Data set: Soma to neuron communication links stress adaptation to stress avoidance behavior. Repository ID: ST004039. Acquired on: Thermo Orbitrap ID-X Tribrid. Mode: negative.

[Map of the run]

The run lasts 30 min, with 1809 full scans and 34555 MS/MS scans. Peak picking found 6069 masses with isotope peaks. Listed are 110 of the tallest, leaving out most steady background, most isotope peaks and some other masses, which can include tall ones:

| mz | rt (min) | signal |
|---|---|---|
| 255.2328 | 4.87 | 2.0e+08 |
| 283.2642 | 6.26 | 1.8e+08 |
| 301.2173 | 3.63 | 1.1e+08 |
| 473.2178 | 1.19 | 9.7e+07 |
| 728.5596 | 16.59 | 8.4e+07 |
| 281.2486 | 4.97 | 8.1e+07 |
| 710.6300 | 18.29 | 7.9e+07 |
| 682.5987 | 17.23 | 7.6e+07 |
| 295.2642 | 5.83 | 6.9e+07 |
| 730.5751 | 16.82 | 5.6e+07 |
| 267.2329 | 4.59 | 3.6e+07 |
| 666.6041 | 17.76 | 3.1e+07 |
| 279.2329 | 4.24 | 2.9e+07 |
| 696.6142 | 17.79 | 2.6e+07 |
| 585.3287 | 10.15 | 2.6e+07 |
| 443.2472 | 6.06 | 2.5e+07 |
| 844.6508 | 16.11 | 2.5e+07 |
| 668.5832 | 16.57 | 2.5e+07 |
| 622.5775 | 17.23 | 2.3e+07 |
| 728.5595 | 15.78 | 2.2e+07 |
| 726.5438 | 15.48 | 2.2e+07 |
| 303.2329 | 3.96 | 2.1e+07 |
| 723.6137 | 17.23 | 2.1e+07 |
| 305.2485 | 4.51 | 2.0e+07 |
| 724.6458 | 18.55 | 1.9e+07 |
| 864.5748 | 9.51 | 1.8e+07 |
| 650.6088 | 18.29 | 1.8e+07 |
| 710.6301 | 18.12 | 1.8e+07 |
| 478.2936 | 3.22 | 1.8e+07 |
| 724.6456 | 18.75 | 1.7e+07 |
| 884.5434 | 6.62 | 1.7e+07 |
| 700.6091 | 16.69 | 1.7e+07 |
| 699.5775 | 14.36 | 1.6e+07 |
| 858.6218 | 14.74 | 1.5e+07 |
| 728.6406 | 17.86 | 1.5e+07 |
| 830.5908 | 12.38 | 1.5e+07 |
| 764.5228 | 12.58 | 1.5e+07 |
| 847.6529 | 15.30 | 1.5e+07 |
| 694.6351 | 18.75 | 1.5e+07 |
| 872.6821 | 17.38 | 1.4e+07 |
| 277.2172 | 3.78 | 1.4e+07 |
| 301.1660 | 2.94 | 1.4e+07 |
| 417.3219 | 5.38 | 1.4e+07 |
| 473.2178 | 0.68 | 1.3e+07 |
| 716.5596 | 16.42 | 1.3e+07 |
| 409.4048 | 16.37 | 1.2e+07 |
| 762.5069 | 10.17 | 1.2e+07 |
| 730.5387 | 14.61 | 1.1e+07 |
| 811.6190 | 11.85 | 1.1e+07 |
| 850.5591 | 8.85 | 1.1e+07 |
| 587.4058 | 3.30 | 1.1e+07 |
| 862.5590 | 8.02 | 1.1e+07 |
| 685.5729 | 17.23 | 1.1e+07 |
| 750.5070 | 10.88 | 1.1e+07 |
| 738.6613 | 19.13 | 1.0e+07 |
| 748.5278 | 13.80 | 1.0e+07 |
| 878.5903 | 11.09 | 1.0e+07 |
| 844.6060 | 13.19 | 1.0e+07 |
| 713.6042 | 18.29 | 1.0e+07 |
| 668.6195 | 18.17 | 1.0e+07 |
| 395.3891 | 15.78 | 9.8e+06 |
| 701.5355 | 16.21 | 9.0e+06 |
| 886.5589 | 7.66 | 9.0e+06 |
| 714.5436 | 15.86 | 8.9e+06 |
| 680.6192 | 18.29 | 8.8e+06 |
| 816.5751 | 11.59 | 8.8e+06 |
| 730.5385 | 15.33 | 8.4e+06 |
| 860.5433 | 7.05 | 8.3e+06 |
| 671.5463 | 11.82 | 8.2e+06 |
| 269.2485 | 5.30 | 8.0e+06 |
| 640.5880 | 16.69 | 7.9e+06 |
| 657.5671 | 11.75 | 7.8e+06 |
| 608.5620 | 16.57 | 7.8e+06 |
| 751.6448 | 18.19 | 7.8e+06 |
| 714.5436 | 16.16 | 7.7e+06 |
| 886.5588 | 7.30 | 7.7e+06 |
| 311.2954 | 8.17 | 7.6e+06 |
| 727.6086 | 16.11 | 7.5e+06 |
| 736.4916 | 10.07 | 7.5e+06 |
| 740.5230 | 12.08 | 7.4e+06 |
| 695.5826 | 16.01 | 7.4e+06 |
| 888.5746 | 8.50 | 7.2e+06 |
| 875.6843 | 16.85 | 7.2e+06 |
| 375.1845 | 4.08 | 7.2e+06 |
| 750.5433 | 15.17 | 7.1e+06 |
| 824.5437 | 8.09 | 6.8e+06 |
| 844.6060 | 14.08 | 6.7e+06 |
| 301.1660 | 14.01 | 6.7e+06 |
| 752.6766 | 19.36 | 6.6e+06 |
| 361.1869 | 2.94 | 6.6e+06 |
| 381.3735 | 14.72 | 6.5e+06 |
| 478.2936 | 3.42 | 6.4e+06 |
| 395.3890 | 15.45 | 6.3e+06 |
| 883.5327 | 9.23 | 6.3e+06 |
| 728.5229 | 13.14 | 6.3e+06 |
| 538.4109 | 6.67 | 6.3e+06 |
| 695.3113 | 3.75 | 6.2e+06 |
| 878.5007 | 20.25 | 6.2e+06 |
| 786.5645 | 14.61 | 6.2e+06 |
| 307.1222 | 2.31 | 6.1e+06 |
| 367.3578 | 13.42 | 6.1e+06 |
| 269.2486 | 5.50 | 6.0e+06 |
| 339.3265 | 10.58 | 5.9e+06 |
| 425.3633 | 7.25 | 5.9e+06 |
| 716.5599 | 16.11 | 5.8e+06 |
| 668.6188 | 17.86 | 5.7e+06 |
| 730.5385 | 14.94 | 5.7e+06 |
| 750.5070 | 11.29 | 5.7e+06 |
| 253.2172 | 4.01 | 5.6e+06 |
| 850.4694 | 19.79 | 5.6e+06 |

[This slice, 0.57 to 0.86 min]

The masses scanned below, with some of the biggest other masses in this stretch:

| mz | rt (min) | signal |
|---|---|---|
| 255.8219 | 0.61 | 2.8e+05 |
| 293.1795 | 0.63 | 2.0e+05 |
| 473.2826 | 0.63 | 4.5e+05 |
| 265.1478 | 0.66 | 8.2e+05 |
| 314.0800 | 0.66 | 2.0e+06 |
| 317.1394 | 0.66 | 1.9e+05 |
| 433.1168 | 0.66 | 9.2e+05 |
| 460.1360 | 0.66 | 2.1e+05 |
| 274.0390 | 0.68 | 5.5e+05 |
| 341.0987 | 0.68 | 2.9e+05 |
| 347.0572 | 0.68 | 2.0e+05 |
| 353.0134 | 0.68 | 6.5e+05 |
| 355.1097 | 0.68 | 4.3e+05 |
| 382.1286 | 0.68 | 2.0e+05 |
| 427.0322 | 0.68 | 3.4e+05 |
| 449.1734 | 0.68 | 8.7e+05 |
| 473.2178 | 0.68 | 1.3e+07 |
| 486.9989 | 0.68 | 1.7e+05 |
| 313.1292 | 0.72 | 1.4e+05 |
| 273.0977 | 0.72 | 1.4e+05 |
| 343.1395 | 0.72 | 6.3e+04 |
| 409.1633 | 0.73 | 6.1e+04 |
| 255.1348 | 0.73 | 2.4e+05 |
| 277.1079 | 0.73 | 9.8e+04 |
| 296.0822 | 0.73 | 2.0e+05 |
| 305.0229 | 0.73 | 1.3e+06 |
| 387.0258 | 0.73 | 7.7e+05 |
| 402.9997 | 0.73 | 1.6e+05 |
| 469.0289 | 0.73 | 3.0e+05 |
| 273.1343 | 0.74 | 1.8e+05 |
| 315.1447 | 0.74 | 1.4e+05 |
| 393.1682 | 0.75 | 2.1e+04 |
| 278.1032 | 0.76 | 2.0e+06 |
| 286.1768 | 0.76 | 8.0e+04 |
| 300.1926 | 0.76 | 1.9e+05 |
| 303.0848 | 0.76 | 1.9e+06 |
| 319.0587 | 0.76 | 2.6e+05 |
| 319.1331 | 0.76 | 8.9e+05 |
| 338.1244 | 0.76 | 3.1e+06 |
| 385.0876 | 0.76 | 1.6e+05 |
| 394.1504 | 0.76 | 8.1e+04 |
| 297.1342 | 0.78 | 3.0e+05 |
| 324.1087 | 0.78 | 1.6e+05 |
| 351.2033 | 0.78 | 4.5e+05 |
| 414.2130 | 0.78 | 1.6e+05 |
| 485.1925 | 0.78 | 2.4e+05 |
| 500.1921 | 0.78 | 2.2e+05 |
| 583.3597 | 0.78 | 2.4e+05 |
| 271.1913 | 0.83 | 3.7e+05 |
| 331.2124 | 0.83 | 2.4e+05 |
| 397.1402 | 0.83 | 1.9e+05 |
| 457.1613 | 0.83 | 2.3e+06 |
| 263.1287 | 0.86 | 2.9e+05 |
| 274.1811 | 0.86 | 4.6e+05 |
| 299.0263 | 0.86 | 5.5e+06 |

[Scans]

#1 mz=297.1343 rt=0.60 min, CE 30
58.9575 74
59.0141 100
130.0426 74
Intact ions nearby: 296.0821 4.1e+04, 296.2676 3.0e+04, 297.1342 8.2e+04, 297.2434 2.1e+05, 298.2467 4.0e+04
Ion formula probably C15H21O6-. This scan alone may not settle the call. The spectrum may be mixed.
Peak assignments: 59.0141: C2H3O2-; 130.0426: C9H6O-•

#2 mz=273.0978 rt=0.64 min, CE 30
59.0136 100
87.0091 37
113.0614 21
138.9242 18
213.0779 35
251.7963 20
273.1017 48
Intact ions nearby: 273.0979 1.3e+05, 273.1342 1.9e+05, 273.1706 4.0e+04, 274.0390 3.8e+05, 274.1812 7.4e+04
Composition C12H17O7-; not identified further.
Peak assignments: 59.0136: C2H3O2-; 87.0091: C3H3O3-; 113.0614: C6H9O2-

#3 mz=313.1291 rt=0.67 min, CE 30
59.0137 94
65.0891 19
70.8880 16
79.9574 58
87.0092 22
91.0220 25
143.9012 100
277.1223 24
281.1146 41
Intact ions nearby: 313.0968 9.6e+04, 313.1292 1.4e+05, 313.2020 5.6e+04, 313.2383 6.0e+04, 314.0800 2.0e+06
Ion formula probably C15H21O7-. This scan alone may not settle the call. Much of the strong signal is not assigned to this ion. The spectrum may be mixed.

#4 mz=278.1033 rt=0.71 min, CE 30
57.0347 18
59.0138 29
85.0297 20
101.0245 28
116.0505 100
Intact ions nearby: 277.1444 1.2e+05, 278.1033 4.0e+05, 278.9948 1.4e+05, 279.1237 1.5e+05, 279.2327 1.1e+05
Ion C14H16NO5-, likely [M-H]- of C14H17NO5; structure open.
Candidates for C14H17NO5 [M-H]-, with the chance of each: iglu#1, OCC1OC(n2ccc3ccccc32)C(O)C(O)C1O (42%); 2-[hydroxy(indol-1-yl)methyl]oxane-3,4,5-triol, OC1COC(C(O)n2ccc3ccccc32)C(O)C1O (3%); not listed (55%)
Peak assignments: 57.0347: C3H5O-; 59.0138: C2H3O2-; 85.0297: C4H5O2-; 101.0245: C4H5O3-; 116.0505: C8H6N-

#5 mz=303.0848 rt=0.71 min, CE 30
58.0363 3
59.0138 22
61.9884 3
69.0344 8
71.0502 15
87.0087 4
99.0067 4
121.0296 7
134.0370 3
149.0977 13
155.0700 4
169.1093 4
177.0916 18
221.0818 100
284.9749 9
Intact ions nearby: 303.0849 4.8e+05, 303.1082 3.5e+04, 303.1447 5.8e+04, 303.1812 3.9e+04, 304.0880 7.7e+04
No formula scored well. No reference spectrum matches.

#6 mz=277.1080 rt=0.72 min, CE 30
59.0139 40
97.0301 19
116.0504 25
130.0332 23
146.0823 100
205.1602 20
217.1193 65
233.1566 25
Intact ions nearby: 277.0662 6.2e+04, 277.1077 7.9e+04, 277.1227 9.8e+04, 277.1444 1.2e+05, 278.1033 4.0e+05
Composition C15H17O5-; not identified further. This scan alone may not settle the call. Much of the strong signal is not assigned to this ion. The spectrum may be mixed.

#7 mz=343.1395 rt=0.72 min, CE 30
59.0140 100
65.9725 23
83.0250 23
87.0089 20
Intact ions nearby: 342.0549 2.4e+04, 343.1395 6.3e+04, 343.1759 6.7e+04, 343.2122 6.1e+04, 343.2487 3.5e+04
Ion formula probably C16H23O8-. The spectrum may be mixed.
Peak assignments: 59.0140: C2H3O2-; 87.0089: C3H3O3-

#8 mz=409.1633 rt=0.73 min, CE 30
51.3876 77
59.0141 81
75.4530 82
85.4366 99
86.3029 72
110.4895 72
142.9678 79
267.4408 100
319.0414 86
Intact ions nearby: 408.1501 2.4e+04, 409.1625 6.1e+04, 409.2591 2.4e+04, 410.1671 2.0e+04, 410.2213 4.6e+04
Ion formula probably C18H30ClO8-. Another ion of the same compound would help confirm this. Much of the strong signal is not assigned to this ion.

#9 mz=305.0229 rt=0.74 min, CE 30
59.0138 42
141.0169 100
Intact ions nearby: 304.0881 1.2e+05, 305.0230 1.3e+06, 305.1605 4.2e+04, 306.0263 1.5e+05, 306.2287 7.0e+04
Likely salt cluster ion: C8H12O8Na3-. This scan alone may not settle the call.

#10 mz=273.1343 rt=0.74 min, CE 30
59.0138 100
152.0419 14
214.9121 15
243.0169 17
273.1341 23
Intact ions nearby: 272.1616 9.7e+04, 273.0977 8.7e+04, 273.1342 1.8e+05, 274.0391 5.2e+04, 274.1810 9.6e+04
Ion formula probably C13H21O6-.
Peak assignments: 59.0138: C2H3O2-; 273.1341: C13H21O6- (precursor)

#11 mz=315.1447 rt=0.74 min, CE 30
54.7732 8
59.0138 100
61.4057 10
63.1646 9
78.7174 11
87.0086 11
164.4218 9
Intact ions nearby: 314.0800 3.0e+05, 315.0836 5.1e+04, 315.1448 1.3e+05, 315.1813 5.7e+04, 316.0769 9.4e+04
Ion formula probably C15H23O7-. The spectrum may be mixed.
Peak assignments: 59.0138: C2H3O2-; 87.0086: C3H3O3-

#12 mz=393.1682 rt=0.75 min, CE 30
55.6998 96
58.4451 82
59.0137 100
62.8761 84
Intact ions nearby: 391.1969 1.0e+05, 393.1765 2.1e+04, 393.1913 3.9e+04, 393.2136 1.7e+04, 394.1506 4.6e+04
Composition C18H30ClO7-; not identified further. Another ion of the same compound would help confirm this. Much of the strong signal is not assigned to this ion.

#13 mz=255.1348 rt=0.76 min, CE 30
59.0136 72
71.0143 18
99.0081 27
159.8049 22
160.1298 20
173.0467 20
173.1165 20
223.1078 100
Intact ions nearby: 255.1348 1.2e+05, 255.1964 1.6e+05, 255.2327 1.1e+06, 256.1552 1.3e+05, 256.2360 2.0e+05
Neutral losses: CH4O to 223.1078. No formula scored well. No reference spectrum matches. The spectrum may be mixed.

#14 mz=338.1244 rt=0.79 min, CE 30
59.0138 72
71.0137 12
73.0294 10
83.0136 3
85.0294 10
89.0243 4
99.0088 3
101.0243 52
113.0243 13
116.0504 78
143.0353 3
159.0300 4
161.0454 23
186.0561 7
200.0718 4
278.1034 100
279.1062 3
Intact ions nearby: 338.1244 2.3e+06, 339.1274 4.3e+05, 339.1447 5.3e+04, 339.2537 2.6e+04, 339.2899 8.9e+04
Composition C16H20NO7-; not identified further.
Peak assignments: 59.0138: C2H3O2-; 71.0137: C3H3O2-; 73.0294: C3H5O2-; 85.0294: C4H5O2-; 101.0243: C4H5O3-; 113.0243: C5H5O3-; 116.0504: C8H6N-; 161.0454: C6H9O5-; 186.0561: C11H8NO2-; 200.0718: C12H10NO2-; 278.1034: C14H16NO5- (C2H4O2 lost)

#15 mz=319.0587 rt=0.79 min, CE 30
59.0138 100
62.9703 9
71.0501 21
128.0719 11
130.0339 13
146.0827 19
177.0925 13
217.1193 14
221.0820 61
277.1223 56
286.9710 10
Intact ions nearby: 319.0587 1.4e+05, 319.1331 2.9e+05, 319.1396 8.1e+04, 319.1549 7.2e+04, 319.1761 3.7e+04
Neutral losses: H3PO4 to 221.0820. No formula scored well. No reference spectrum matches. The spectrum may be mixed.

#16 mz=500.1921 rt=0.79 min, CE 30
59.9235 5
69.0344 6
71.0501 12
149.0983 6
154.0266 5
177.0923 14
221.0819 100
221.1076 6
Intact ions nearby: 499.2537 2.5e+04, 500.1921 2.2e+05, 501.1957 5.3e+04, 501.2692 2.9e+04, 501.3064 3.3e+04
Best formula C25H29F2N5O2S as [M-H]-; not identified further.
Peak assignments: 69.0344: C4H5O-; 71.0501: C4H7O-; 149.0983: C7H14FO2-; 177.0923: C11H13O2-; 221.0819: C10H15F2OS-

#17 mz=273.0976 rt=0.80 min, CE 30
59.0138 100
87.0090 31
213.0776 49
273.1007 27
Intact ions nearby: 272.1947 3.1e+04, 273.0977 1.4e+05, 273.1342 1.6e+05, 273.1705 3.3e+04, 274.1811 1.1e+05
Composition C12H17O7-; not identified further.
Peak assignments: 59.0138: C2H3O2-; 87.0090: C3H3O3-; 213.0776: C10H13O5- (C2H4O2 lost); 273.1007: C12H17O7- (precursor)

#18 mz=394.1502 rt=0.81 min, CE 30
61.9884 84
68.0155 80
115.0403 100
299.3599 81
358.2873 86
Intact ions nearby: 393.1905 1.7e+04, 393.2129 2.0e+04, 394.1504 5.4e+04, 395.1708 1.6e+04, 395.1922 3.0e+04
Ion formula probably C19H24NO8-.

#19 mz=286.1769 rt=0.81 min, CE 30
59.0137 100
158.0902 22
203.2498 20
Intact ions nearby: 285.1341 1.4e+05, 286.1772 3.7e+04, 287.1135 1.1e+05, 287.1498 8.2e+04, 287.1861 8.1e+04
Ion C13H24N3O4-, likely [M-H]- of C13H25N3O4; structure open.
Peak assignments: 59.0137: C2H3O2-

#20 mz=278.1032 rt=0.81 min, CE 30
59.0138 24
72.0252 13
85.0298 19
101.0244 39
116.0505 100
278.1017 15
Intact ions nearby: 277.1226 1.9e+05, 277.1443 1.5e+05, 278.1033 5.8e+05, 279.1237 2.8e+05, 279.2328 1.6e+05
Elutes with scan 14, and the two masses fit one molecule, C14H17NO5, as [M+CH3COO]- there and [M-H]- here. So this ion is probably C14H16NO5-.
Peak assignments: 59.0138: C2H3O2-; 85.0298: C4H5O2-; 101.0244: C4H5O3-; 116.0505: C8H6N-; 278.1017: C14H16NO5- (precursor)

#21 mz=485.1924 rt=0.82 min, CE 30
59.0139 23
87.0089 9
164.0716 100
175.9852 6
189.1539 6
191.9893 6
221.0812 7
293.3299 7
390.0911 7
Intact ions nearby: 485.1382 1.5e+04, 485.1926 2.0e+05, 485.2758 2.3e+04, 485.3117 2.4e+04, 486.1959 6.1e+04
No formula scored well. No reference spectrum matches.

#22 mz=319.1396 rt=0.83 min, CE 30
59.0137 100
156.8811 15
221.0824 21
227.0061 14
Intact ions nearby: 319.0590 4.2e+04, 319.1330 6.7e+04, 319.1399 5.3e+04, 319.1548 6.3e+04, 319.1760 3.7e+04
Composition C14H23O8-; not identified further.
Peak assignments: 59.0137: C2H3O2-; 221.0824: C12H13O4-

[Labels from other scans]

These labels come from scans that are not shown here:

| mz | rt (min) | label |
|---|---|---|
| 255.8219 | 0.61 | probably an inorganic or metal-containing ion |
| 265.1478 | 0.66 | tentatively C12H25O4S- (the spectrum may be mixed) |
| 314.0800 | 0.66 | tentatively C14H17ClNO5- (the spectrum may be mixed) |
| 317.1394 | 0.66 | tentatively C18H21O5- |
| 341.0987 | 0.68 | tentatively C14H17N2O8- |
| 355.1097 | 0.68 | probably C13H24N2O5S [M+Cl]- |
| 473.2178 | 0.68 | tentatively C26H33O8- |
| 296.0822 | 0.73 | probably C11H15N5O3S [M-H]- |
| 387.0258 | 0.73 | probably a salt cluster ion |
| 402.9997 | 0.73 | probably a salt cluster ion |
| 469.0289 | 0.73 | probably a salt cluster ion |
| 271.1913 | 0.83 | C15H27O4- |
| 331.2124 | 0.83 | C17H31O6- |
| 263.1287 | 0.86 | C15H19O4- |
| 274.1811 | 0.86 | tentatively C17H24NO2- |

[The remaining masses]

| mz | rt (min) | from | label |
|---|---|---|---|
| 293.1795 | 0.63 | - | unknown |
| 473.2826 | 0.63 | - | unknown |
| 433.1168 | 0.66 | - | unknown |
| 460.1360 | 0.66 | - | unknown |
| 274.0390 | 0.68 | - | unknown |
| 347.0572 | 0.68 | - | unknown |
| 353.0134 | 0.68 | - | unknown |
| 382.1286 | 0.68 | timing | probably [M+NO3]- of the molecule that gives 355.1097 (C13H24N2O5S) |
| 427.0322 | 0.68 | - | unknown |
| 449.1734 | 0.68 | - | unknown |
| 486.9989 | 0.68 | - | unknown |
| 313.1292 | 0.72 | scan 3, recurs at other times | tentatively C15H21O7- (the spectrum may be mixed) (perhaps background, or a peak's tail) |
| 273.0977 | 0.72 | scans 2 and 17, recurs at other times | C12H17O7- (perhaps background, or a peak's tail) |
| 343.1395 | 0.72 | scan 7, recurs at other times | tentatively C16H23O8- (the spectrum may be mixed) (perhaps background, or a peak's tail) |
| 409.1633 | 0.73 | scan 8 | tentatively C18H30ClO8- (the spectrum may be mixed) |
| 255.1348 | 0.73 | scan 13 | unknown |
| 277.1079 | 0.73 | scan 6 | probably C15H17O5- (the spectrum may be mixed) |
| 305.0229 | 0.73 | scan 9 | probably a salt cluster ion |
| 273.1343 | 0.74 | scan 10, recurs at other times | tentatively C13H21O6- (perhaps background, or a peak's tail) |
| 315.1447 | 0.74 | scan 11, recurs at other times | tentatively C15H23O7- (the spectrum may be mixed) (perhaps background, or a peak's tail) |
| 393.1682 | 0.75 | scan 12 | probably C18H30ClO7- (the spectrum may be mixed) |
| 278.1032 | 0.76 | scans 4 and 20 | probably C14H17NO5 [M-H]- |
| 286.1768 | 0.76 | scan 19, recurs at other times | probably C13H25N3O4 [M-H]- (perhaps background, or a peak's tail) |
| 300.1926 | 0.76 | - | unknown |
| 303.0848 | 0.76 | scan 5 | unknown |
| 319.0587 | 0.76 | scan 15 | unknown |
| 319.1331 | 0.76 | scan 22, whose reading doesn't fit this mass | unknown |
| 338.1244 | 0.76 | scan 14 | C16H20NO7- |
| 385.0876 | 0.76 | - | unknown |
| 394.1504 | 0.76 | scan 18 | tentatively C19H24NO8- |
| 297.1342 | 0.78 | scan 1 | tentatively C15H21O6- (the spectrum may be mixed) |
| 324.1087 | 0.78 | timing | probably [M+HCOO]- of the molecule that gives 278.1032 (C14H17NO5) |
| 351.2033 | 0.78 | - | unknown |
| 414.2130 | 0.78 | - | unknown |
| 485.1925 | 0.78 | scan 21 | unknown |
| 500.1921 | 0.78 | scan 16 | probably C25H29F2N5O2S [M-H]- |
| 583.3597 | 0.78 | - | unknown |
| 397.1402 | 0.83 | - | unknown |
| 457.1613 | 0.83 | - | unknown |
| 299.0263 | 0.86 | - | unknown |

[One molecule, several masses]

- At 0.68 min, 2 masses probably come from one molecule, C13H24N2O5S: 355.1097 [M+Cl]- and 382.1286 [M+NO3]-.
- At 0.76 min, 2 masses probably come from one molecule, C14H17NO5: 278.1032 [M-H]- and 324.1087 [M+HCOO]-.